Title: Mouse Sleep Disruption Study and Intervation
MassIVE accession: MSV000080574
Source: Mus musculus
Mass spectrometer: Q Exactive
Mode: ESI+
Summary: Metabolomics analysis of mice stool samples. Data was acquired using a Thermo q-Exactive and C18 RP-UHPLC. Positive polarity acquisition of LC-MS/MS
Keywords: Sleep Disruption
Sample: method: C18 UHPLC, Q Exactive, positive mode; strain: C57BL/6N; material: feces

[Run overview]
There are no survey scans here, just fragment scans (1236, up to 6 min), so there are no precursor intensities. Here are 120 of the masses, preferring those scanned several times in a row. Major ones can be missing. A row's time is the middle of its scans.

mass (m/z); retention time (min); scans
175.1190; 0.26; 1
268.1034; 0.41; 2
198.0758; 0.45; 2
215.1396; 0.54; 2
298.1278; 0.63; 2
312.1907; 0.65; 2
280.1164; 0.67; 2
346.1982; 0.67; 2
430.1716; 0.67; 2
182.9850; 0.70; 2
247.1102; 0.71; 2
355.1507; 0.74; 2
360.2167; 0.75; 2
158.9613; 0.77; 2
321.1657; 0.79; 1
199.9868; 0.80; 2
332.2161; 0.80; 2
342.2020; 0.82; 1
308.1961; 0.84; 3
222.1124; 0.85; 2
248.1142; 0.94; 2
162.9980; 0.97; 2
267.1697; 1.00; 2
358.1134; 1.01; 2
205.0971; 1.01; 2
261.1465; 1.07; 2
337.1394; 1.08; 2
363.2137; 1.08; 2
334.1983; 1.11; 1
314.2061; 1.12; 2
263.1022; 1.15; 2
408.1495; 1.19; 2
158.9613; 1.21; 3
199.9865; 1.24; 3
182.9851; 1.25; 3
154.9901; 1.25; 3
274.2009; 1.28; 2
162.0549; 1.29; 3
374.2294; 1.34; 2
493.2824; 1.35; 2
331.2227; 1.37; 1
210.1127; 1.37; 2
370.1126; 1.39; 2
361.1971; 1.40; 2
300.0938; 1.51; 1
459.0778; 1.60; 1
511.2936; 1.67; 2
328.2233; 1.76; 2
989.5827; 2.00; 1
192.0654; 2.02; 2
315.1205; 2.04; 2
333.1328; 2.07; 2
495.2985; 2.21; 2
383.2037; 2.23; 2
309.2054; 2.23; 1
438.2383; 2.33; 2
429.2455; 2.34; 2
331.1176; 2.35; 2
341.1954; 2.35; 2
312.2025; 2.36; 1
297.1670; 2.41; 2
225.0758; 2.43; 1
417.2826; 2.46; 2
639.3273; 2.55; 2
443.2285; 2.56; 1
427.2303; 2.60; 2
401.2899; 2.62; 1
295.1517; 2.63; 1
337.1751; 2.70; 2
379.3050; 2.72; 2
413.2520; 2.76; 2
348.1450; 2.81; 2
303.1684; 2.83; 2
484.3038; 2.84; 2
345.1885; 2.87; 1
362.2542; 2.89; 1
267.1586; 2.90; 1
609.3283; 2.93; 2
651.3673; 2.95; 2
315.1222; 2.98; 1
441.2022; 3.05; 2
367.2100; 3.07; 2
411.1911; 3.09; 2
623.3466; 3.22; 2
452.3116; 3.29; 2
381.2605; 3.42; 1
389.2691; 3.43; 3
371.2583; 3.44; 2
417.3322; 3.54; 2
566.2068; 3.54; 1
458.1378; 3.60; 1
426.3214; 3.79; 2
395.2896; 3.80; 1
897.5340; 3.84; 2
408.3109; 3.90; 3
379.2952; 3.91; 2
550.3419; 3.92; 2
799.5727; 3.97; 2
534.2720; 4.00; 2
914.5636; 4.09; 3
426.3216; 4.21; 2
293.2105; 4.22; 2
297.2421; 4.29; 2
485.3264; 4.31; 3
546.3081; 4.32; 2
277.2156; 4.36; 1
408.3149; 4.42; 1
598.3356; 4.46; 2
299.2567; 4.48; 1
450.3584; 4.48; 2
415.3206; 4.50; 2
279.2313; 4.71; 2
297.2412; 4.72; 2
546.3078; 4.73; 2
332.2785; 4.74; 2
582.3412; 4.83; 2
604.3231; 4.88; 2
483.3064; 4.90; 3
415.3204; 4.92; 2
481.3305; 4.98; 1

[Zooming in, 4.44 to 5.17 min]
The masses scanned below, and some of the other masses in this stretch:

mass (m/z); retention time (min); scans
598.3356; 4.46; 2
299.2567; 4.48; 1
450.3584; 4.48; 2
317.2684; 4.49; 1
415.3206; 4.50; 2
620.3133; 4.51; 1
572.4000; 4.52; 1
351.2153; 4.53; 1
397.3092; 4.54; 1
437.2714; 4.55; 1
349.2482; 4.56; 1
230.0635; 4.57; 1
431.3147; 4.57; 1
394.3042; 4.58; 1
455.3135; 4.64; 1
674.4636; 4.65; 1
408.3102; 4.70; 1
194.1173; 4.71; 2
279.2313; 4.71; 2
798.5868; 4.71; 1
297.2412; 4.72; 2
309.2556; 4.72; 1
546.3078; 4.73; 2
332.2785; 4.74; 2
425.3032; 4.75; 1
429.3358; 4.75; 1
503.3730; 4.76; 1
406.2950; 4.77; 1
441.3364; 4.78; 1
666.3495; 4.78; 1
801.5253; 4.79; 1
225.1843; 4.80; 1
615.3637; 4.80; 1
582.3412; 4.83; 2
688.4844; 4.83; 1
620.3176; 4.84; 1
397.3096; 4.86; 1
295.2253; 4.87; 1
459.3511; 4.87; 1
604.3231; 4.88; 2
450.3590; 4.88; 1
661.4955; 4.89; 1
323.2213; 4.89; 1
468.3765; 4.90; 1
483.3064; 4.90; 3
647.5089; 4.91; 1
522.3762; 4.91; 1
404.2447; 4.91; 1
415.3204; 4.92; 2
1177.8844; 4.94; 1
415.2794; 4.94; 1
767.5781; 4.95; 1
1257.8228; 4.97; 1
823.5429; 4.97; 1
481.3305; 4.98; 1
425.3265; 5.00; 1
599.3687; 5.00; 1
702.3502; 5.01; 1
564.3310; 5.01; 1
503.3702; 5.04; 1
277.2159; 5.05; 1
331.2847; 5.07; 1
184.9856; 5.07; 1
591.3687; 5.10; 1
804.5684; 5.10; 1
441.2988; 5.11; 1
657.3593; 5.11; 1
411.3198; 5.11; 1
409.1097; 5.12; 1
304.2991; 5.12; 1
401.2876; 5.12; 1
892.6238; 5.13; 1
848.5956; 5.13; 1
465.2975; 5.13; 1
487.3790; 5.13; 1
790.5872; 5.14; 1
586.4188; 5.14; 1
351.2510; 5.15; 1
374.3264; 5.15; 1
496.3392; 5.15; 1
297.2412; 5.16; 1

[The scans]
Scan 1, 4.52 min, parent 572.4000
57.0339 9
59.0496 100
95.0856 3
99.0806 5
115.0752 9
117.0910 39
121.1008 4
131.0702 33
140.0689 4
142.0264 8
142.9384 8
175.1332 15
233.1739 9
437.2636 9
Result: Ion C27H58NO11+, likely [M+NH4]+ of C27H54O11; structure open.
Fragment ions:
233.1739 C12H25O4+
175.1332 C9H19O3+
131.0702 C6H11O3+
117.0910 C6H13O2+
115.0752 C6H11O2+
99.0806 C6H11O+
59.0496 C3H7O+
57.0339 C3H5O+
Candidates for C27H54O11 [M+NH4]+, with the chance of each:
CC(O)COC(C)COC(C)COC(C)COC(C)COC(C)COC(C)COC(C)COC(C)C(=O)O (in silico): 0.10
CC(O)COC(C)COC(C)COC(C)C(=O)OC(C)COC(C)COC(C)COC(C)COC(C)CO: 0.08
CC(O)COC(C)COC(C)COC(C)COC(C)COC(C)COC(C)COC(C)COCCC(=O)O: 0.07
something else: 0.75

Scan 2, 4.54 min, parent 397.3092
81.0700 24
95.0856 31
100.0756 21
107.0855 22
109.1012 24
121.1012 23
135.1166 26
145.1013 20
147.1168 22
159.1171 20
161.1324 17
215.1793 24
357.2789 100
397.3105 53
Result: The ion is C27H41O2+. Class: Steroids and steroid derivatives.
Fragment ions:
397.3105 precursor
357.2789 C24H37O2+
215.1793 C16H23+
161.1324 C12H17+
159.1171 C12H15+
147.1168 C11H15+
145.1013 C11H13+
135.1166 C10H15+
121.1012 C9H13+
109.1012 C8H13+
107.0855 C8H11+
95.0856 C7H11+
81.0700 C6H9+
Candidates, with the chance of each:
3beta,7alpha-Dihydroxy-5-cholestenoate, CC(CCCC(C)C1CCC2C3C(O)C=C4CC(O)CCC4(C)C3CCC12C)C(=O)O as [M+H-2H2O]+: 0.22
CC(CCCC(C)C1CCC2C3C=CC4=CC(O)CCC4(C)C3CCC12C)C(=O)O as [M+H-H2O]+: 0.04
3beta,4beta-dihydroxycholest-5-en-26-oate, CC(CCCC(C)C1CCC2C3CC=C4C(O)C(O)CCC4(C)C3CCC12C)C(=O)O as [M+H-2H2O]+: 0.04
something else: 0.70

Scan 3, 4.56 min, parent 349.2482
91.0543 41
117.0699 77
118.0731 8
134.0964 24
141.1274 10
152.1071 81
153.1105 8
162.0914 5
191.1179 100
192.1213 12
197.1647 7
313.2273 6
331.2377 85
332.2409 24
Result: Ion C20H33N2O3+, likely [M+H]+ of C20H32N2O3; structure open.
Fragment ions:
331.2377 C20H31N2O2+
313.2273 C20H29N2O+
197.1647 C11H21N2O+
191.1179 C11H15N2O+
162.0914 C10H12NO+
152.1071 C9H14NO+
141.1274 C9H17O+
134.0964 C9H12N+
117.0699 C9H9+
91.0543 C7H7+
Candidates for C20H32N2O3 [M+H]+, with the chance of each:
CCCCCCCCC(=O)NCC(=O)NC(CO)Cc1ccccc1 (in silico): 0.15
something else: 0.85

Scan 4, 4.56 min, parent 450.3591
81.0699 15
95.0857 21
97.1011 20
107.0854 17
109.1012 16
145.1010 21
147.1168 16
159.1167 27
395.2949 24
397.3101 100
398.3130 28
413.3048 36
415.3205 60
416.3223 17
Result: Ion C27H48NO4+, likely [M+NH4]+ of C27H44O4; structure open.
Fragment ions:
415.3205 C27H43O3+
397.3101 C27H41O2+
159.1167 C12H15+
147.1168 C11H15+
145.1010 C11H13+
109.1012 C8H13+
107.0854 C8H11+
97.1011 C7H13+
95.0857 C7H11+
81.0699 C6H9+
Candidates for C27H44O4 [M+NH4]+, with the chance of each:
3beta,7alpha-Dihydroxy-5-cholestenoate, CC(CCCC(C)C1CCC2C3C(O)C=C4CC(O)CCC4(C)C3CCC12C)C(=O)O: 0.17
CC(CCCC(C)C1CCC2C3=CCC4CC(O)CCC4(C)C3CC(O)C21C)C(=O)O (in silico): 0.03
something else: 0.80

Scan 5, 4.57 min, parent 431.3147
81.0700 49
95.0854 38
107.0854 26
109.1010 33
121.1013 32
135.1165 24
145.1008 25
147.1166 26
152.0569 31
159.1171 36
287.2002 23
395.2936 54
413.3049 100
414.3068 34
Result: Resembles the [M+H-H2O]+ spectrum of Deoxycholic acid (CC(CCC(=O)O)C1CCC2C3CCC4CC(O)CCC4(C)C3CC(O)C12C, m/z 375.2894); the precursor differs by +C3H4O. Ion formula C27H43O4+. The link is tentative.
Fragment ions:
413.3049 C27H41O3+
395.2936 C27H39O2+
159.1171 C12H15+
147.1166 C11H15+
145.1008 C11H13+
135.1165 C10H15+
121.1013 C9H13+
109.1010 C8H13+
107.0854 C8H11+
95.0854 C7H11+
81.0700 C6H9+

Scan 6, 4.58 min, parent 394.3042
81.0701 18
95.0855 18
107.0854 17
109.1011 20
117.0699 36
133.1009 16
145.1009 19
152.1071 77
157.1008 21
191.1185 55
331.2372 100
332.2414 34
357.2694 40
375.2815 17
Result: By mass alone: 157.1008 C12H13+, 145.1009 C11H13+, 133.1009 C10H13+, 117.0699 C9H9+, 109.1011 C8H13+, 107.0854 C8H11+, 95.0855 C7H11+, 81.0701 C6H9+. No confident formula. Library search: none.

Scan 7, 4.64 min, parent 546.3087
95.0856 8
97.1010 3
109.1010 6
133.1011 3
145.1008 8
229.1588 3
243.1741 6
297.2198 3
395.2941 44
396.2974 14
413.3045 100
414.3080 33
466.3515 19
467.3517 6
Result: Best ion formula, uncertain: C27H48NO8S+.

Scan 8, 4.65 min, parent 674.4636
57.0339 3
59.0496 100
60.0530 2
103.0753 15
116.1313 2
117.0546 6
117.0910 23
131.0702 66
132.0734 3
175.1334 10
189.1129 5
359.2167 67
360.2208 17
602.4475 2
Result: Best ion formula, uncertain: C39H64NO8+. This spectrum alone may not be enough to confirm it.
Fragment ions:
189.1129 C9H17O4+
175.1334 C9H19O3+
131.0702 C6H11O3+
117.0910 C6H13O2+
117.0546 C5H9O3+
103.0753 C5H11O2+
59.0496 C3H7O+
Candidates for C39H60O8 [M+NH4]+, with the chance of each:
CC(C)(C)c1cc(CCC(=O)OCC(CO)(CO)COC(=O)CCc2cc(C(C)(C)C)c(O)c(C(C)(C)C)c2)cc(C(C)(C)C)c1O: 0.40
something else: 0.60

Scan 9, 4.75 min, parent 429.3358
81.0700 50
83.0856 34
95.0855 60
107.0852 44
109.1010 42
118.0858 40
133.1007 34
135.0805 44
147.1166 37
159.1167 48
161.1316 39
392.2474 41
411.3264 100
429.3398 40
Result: The ion is C28H45O3+.
Fragment ions:
429.3398 precursor
411.3264 C28H43O2+
161.1316 C12H17+
159.1167 C12H15+
147.1166 C11H15+
135.0805 C9H11O+
133.1007 C10H13+
109.1010 C8H13+
107.0852 C8H11+
95.0855 C7H11+
83.0856 C6H11+
81.0700 C6H9+

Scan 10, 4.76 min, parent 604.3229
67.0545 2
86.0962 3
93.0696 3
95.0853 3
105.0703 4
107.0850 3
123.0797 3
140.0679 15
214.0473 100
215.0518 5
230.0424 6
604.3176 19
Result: Ion C34H47NNaO7+, likely [M+Na]+ of C34H47NO7; structure open. This scan alone may not settle the call.
Fragment ions:
604.3176 precursor
230.0424 C10H9NNaO4+
214.0473 C10H9NNaO3+
140.0679 C5H11NNaO2+
105.0703 C8H9+
Candidates for C34H47NO7 [M+Na]+, with the chance of each:
CC(CCC(=O)O)C1CCC2C3C(O)CC4CC(OC(=O)CC5C(=O)Nc6ccccc65)CCC4(C)C3CC(O)C12C (in silico): 0.12
something else: 0.88

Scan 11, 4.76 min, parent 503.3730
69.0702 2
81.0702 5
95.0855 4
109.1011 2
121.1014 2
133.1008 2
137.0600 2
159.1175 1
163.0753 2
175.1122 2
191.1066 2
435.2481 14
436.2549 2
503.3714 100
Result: Best ion formula, uncertain: C31H51O5+.
Fragment ions:
503.3714 precursor
191.1066 C12H15O2+
175.1122 C12H15O+
163.0753 C10H11O2+
159.1175 C12H15+
137.0600 C8H9O2+
133.1008 C10H13+
121.1014 C9H13+
109.1011 C8H13+
95.0855 C7H11+
81.0702 C6H9+
69.0702 C5H9+
Candidates for C31H50O5 [M+H]+, with the chance of each:
CC(C)C(O)CCC(C)C1CCC2C3CC=C4CC(OC(=O)CCC(=O)O)CCC4(C)C3CCC12C: 0.08
CC(=O)OC1CCC2(C)C(=CCC3C2CCC2(C)C(C(C)CCCC(C)(C)O)CCC32)C1OC(C)=O: 0.05
CC(=O)OC1CCC2(C)C(CCC3C2CCC2(C)C(C(C)CCCC(C)(C)OC(C)=O)CCC32)C1=O: 0.04
something else: 0.83

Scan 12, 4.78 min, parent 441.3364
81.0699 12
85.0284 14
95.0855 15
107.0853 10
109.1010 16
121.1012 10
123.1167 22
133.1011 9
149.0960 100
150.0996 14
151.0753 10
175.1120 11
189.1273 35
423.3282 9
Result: The ion is C29H45O3+. Class: Prenol lipids.
Fragment ions:
423.3282 C29H43O2+
189.1273 C13H17O+
175.1120 C12H15O+
151.0753 C9H11O2+
149.0960 C10H13O+
133.1011 C10H13+
123.1167 C9H15+
121.1012 C9H13+
109.1010 C8H13+
107.0853 C8H11+
95.0855 C7H11+
85.0284 C4H5O2+
81.0699 C6H9+

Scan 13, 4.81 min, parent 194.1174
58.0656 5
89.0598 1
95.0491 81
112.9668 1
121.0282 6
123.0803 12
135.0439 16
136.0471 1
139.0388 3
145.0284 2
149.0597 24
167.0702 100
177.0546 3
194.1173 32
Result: The ion is C11H16NO2+.
Fragment ions:
194.1173 precursor
149.0597 C9H9O2+
135.0439 C8H7O2+
123.0803 C8H11O+
121.0282 C7H5O2+
95.0491 C6H7O+
58.0656 C3H8N+

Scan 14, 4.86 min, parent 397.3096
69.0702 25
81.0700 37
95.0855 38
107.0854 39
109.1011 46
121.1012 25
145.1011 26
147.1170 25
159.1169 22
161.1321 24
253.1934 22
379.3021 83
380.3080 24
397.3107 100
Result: The ion is C27H41O2+. Class: Steroids and steroid derivatives.
Fragment ions:
397.3107 precursor
253.1934 C19H25+
161.1321 C12H17+
159.1169 C12H15+
147.1170 C11H15+
145.1011 C11H13+
121.1012 C9H13+
109.1011 C8H13+
107.0854 C8H11+
95.0855 C7H11+
81.0700 C6H9+
69.0702 C5H9+

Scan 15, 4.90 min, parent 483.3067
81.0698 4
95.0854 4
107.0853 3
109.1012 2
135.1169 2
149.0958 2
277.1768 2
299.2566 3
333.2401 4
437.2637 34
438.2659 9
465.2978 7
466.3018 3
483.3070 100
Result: Best ion formula, uncertain: C23H48O8P+. This scan alone may not settle the call.
Fragment ions:
483.3070 precursor
465.2978 C23H46O7P+
437.2637 C21H42O7P+
299.2566 C18H35O3+
149.0958 C10H13O+
135.1169 C10H15+
109.1012 C8H13+
107.0853 C8H11+
95.0854 C7H11+
81.0698 C6H9+

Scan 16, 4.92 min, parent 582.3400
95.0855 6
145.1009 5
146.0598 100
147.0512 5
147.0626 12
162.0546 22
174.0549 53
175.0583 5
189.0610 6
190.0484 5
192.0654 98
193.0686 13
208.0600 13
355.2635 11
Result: Elutes with scan 10, and the two masses fit one molecule, C34H47NO7, as [M+Na]+ there and [M+H]+ here. The ion is then C34H48NO7+.
Fragment ions:
355.2635 C24H35O2+
208.0600 C10H10NO4+
192.0654 C10H10NO3+
174.0549 C10H8NO2+
162.0546 C9H8NO2+
146.0598 C9H8NO+
145.1009 C11H13+
95.0855 C7H11+

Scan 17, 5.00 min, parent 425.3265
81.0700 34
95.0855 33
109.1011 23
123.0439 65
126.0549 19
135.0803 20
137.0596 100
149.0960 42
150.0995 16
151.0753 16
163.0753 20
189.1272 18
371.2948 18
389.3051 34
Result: Ion C25H45O5+, likely [M+H]+ of C25H44O5; structure open.
Fragment ions:
389.3051 C25H41O3+
371.2948 C25H39O2+
189.1272 C13H17O+
163.0753 C10H11O2+
151.0753 C9H11O2+
149.0960 C10H13O+
137.0596 C8H9O2+
135.0803 C9H11O+
123.0439 C7H7O2+
109.1011 C8H13+
95.0855 C7H11+
81.0700 C6H9+

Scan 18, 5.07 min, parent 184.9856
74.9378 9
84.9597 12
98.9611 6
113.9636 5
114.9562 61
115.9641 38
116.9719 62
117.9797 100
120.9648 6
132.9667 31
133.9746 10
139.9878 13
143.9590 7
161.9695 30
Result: Likely inorganic or metal-containing ion.

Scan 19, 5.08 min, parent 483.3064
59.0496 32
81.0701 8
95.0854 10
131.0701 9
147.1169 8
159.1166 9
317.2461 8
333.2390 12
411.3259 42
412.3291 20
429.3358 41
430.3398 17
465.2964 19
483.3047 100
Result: Best ion formula, uncertain: C28H44NaO5+. This scan alone may not settle the call.
Fragment ions:
483.3047 precursor
465.2964 C28H42NaO4+
333.2390 C19H34NaO3+
159.1166 C12H15+
147.1169 C11H15+
131.0701 C6H11O3+
95.0854 C7H11+
81.0701 C6H9+
59.0496 C3H7O+

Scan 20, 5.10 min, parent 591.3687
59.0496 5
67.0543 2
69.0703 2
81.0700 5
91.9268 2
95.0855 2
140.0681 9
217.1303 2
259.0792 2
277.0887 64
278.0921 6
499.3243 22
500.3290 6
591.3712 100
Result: By mass alone: 81.0700 C6H9+, 59.0496 C3H7O+. No confident formula. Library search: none.

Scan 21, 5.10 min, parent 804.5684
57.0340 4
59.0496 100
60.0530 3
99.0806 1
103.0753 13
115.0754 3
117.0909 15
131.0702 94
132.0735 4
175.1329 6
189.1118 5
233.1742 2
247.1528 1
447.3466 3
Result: Best ion formula, uncertain: C39H82NO15+.
Fragment ions:
189.1118 C9H17O4+
175.1329 C9H19O3+
131.0702 C6H11O3+
117.0909 C6H13O2+
103.0753 C5H11O2+
59.0496 C3H7O+
57.0340 C3H5O+
Candidates for C39H78O15 [M+NH4]+, with the chance of each:
CC(O)COC(C)COC(C)COC(C)COC(C)COC(C)COC(C)COC(C)COC(C)COC(C)COC(C)COC(C)COC(C)C(=O)O (in silico): 0.11
CC(O)COC(C)COC(C)COC(C)COC(C)COC(C)COC(C)COC(C)COC(C)COC(C)COC(C)COC(C)COCCC(=O)O: 0.06
something else: 0.83

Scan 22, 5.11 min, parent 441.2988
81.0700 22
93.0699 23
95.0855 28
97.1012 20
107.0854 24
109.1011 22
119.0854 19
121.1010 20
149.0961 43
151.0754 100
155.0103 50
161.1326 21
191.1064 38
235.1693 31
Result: Best ion formula, uncertain: C26H42NaO4+. Another ion of the same compound would help confirm this.
Fragment ions:
235.1693 C15H23O2+
191.1064 C12H15O2+
161.1326 C12H17+
151.0754 C9H11O2+
149.0961 C10H13O+
121.1010 C9H13+
119.0854 C9H11+
109.1011 C8H13+
107.0854 C8H11+
97.1012 C7H13+
95.0855 C7H11+
93.0699 C7H9+
81.0700 C6H9+

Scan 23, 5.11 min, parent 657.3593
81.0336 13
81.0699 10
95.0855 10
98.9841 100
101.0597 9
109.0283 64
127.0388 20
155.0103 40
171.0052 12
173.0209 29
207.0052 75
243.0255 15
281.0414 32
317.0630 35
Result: By mass alone: 95.0855 C7H11+, 81.0699 C6H9+. Tentative formulas, best first: C35H54NaO10+, score 0.12. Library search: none.

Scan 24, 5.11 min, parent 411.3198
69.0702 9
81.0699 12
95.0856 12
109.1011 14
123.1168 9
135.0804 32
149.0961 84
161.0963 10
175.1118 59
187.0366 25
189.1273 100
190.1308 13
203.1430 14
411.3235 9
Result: By mass alone: 123.1168 C9H15+, 109.1011 C8H13+, 95.0856 C7H11+, 81.0699 C6H9+, 69.0702 C5H9+. Tentative formulas, best first: C23H43N2O4+, score 0.18. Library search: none.

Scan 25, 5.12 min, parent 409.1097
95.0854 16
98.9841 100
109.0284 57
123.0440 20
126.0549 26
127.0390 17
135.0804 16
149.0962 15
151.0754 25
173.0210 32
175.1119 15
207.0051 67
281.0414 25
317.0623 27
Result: By mass alone: 95.0854 C7H11+. Tentative formulas, best first: C17H22NaO10+, score 0.23. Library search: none.

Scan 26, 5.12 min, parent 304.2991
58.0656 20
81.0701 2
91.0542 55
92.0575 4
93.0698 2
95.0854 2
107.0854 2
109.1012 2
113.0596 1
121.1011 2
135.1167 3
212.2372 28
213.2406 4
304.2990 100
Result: Likely Benzododecinium, CCCCCCCCCCCC[N+](C)(C)Cc1ccccc1 or a close isomer (C21H38N, [M]+). Class: Benzene and substituted derivatives.
Fragment ions:
304.2990 precursor
212.2372 C14H30N+
135.1167 C10H15+
109.1012 C8H13+
91.0542 C7H7+
58.0656 C3H8N+

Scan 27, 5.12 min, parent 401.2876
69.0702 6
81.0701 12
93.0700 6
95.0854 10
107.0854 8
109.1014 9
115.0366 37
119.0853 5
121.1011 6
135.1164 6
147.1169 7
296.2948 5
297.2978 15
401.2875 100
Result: Best ion formula, uncertain: C20H42NaO6+. This scan alone may not settle the call.
Fragment ions:
401.2875 precursor
147.1169 C11H15+
135.1164 C10H15+
121.1011 C9H13+
119.0853 C9H11+
115.0366 C3H8NaO3+
109.1014 C8H13+
107.0854 C8H11+
95.0854 C7H11+
93.0700 C7H9+
81.0701 C6H9+
69.0702 C5H9+

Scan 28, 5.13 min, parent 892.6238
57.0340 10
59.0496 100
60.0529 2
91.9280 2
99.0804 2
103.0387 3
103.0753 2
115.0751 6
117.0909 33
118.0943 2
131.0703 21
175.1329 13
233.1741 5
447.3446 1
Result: By mass alone: 59.0496 C3H7O+, 57.0340 C3H5O+. No confident formula. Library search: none.

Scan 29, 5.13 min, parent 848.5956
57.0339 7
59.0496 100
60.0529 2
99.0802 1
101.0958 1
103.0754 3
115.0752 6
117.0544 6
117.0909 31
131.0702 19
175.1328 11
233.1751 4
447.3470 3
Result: By mass alone: 117.0544 C5H9O3+, 59.0496 C3H7O+, 57.0339 C3H5O+. No confident formula. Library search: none.

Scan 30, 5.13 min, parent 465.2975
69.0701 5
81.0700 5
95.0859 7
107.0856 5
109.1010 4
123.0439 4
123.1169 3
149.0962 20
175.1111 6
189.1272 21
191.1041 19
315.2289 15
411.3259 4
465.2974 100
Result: Best ion formula, uncertain: C28H42NaO4+.
Fragment ions:
465.2974 precursor
315.2289 C19H32NaO2+
191.1041 C10H16NaO2+
189.1272 C13H17O+
175.1111 C12H15O+
149.0962 C10H13O+
123.1169 C9H15+
123.0439 C7H7O2+
109.1010 C8H13+
107.0856 C8H11+
95.0859 C7H11+
81.0700 C6H9+
69.0701 C5H9+

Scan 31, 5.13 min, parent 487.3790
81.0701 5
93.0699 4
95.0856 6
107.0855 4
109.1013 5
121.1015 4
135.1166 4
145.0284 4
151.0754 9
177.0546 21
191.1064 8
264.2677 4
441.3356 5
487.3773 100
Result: Best ion formula, uncertain: C31H51O4+. This scan alone may not settle the call.
Fragment ions:
487.3773 precursor
441.3356 C29H45O3+
191.1064 C12H15O2+
177.0546 C10H9O3+
151.0754 C9H11O2+
145.0284 C9H5O2+
135.1166 C10H15+
121.1015 C9H13+
109.1013 C8H13+
107.0855 C8H11+
95.0856 C7H11+
93.0699 C7H9+
81.0701 C6H9+

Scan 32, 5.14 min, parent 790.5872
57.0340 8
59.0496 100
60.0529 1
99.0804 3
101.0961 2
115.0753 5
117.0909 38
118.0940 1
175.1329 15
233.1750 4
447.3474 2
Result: Likely CC(O)COC(C)COC(C)COC(C)COC(C)COC(C)COC(C)COC(C)COC(C)COC(C)COC(C)COC(C)COC(C)CO (C39H80O14, [M+NH4]+). Class: Organooxygen compounds.
Fragment ions:
233.1750 C12H25O4+
175.1329 C9H19O3+
117.0909 C6H13O2+
115.0753 C6H11O2+
59.0496 C3H7O+
57.0340 C3H5O+
Candidates for C39H80O14 [M+NH4]+, with the chance of each:
CC(O)COC(C)COC(C)COC(C)COC(C)COC(C)COC(C)COC(C)COC(C)COC(C)COC(C)COC(C)COC(C)CO: 0.77
something else: 0.23

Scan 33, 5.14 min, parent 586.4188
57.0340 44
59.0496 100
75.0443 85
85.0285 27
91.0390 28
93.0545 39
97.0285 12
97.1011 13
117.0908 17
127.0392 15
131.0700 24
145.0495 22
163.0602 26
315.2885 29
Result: Best ion formula, uncertain: C28H60NO11+.
Fragment ions:
315.2885 C19H39O3+
163.0602 C6H11O5+
145.0495 C6H9O4+
131.0700 C6H11O3+
127.0392 C6H7O3+
117.0908 C6H13O2+
97.1011 C7H13+
97.0285 C5H5O2+
93.0545 C3H9O3+
91.0390 C3H7O3+
85.0285 C4H5O2+
75.0443 C3H7O2+
59.0496 C3H7O+
57.0340 C3H5O+

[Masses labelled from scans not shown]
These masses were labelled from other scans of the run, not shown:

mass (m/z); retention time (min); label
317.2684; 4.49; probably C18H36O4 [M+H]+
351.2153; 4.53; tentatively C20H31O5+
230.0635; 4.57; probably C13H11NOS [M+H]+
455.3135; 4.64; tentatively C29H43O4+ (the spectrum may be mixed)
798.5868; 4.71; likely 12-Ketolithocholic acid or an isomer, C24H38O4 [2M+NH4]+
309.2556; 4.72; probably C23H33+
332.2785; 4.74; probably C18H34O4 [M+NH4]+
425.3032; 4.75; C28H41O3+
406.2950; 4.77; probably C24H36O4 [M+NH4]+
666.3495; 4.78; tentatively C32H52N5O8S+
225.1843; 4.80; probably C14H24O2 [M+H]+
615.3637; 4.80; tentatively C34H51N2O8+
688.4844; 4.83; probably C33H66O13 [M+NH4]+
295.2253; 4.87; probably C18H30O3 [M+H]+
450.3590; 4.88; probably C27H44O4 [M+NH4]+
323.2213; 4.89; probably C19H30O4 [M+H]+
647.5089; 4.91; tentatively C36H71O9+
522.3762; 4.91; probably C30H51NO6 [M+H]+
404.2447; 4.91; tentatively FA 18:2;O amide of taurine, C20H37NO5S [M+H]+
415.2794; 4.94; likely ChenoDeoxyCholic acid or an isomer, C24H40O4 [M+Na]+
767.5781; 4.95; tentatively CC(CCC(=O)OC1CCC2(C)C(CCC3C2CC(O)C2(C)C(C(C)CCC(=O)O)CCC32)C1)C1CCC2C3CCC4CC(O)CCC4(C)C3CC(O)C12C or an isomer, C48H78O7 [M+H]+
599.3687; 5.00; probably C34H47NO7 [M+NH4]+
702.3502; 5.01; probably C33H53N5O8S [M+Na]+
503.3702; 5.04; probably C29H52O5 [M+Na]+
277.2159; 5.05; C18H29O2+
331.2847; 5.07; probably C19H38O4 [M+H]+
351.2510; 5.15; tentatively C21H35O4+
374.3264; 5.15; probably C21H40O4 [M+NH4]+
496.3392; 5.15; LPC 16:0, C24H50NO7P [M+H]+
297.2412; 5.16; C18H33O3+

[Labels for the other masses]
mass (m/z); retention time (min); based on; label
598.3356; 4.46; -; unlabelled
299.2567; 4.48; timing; probably [M+H-H2O]+ of the molecule that gives 317.2684 (C18H36O4)
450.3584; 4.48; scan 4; probably C27H44O4 [M+NH4]+
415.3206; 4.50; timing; probably [M+H-H2O]+ of the molecule that gives 450.3584 (C27H44O4)
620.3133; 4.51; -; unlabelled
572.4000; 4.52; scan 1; probably C27H54O11 [M+NH4]+
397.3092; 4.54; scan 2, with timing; probably [M+H-2H2O]+ of the molecule that gives 450.3584 (C27H44O4)
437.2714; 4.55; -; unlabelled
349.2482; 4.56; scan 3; probably C20H32N2O3 [M+H]+
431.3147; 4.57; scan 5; C27H43O4+
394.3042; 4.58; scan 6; unlabelled
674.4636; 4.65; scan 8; tentatively C39H64NO8+
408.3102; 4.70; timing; probably [M+NH4]+ of the molecule that gives 798.5868 (likely 12-Ketolithocholic acid or an isomer)
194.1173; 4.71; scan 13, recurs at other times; C11H16NO2+ (perhaps background, or a peak's tail)
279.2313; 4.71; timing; probably [M+H-2H2O]+ of the molecule that gives 332.2785 (C18H34O4)
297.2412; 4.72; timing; probably [M+H-H2O]+ of the molecule that gives 332.2785 (C18H34O4)
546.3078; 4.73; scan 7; tentatively C27H48NO8S+
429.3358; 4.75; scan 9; C28H45O3+
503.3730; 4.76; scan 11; tentatively C31H51O5+
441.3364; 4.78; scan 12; C29H45O3+
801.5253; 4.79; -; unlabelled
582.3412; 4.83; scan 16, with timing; probably [M+H]+ of the molecule that gives 604.3231 (C34H47NO7)
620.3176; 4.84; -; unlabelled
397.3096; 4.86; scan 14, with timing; probably [M+H-2H2O]+ of the molecule that gives 450.3590 (C27H44O4)
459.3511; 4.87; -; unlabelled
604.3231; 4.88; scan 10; probably C34H47NO7 [M+Na]+
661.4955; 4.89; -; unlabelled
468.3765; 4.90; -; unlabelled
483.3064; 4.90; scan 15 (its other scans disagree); tentatively C23H48O8P+
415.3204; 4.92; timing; probably [M+H-H2O]+ of the molecule that gives 450.3590 (C27H44O4)
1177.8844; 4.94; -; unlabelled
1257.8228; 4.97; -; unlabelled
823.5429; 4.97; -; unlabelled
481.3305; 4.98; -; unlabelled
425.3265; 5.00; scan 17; probably C25H44O5 [M+H]+
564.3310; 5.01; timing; probably [M+H-H2O]+ of the molecule that gives 599.3687 (C34H47NO7)
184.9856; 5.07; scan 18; probably an inorganic or metal-containing ion
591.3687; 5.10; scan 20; unlabelled
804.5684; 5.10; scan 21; tentatively C39H82NO15+
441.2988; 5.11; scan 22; tentatively C26H42NaO4+
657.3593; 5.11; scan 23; unlabelled
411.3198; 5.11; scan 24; unlabelled
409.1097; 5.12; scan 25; unlabelled
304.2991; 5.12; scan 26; likely Benzododecinium or an isomer, C21H38N [M]+, usually a lab contaminant
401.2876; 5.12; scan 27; tentatively C20H42NaO6+
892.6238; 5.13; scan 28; unlabelled
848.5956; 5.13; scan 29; unlabelled
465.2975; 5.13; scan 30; tentatively C28H42NaO4+
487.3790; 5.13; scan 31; tentatively C31H51O4+
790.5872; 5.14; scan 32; likely CC(O)COC(C)COC(C)COC(C)COC(C)COC(C)COC(C)COC(C)COC(C)COC(C)COC(C)COC(C)COC(C)CO, C39H80O14 [M+NH4]+, usually a lab contaminant
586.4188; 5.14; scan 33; tentatively C28H60NO11+

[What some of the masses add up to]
- At 4.48 min, 3 masses probably come from one molecule, C27H44O4: 450.3584 [M+NH4]+, 415.3206 [M+H-H2O]+ and 397.3092 [M+H-2H2O]+.
- At 4.49 min, 2 masses probably come from one molecule, C18H36O4: 317.2684 [M+H]+ and 299.2567 [M+H-H2O]+.
- At 4.71 min, 2 masses probably come from one molecule, likely 12-Ketolithocholic acid or an isomer (C24H38O4): 798.5868 [2M+NH4]+ and 408.3102 [M+NH4]+.
- At 4.74 min, 3 masses probably come from one molecule, C18H34O4: 332.2785 [M+NH4]+, 297.2412 [M+H-H2O]+ and 279.2313 [M+H-2H2O]+.
- At 4.88 min, 2 masses probably come from one molecule, C34H47NO7: 604.3231 [M+Na]+ and 582.3412 [M+H]+.
- At 4.88 min, 3 masses probably come from one molecule, C27H44O4: 450.3590 [M+NH4]+, 415.3204 [M+H-H2O]+ and 397.3096 [M+H-2H2O]+.
- At 5.00 min, 2 masses probably come from one molecule, C34H47NO7: 599.3687 [M+NH4]+ and 564.3310 [M+H-H2O]+.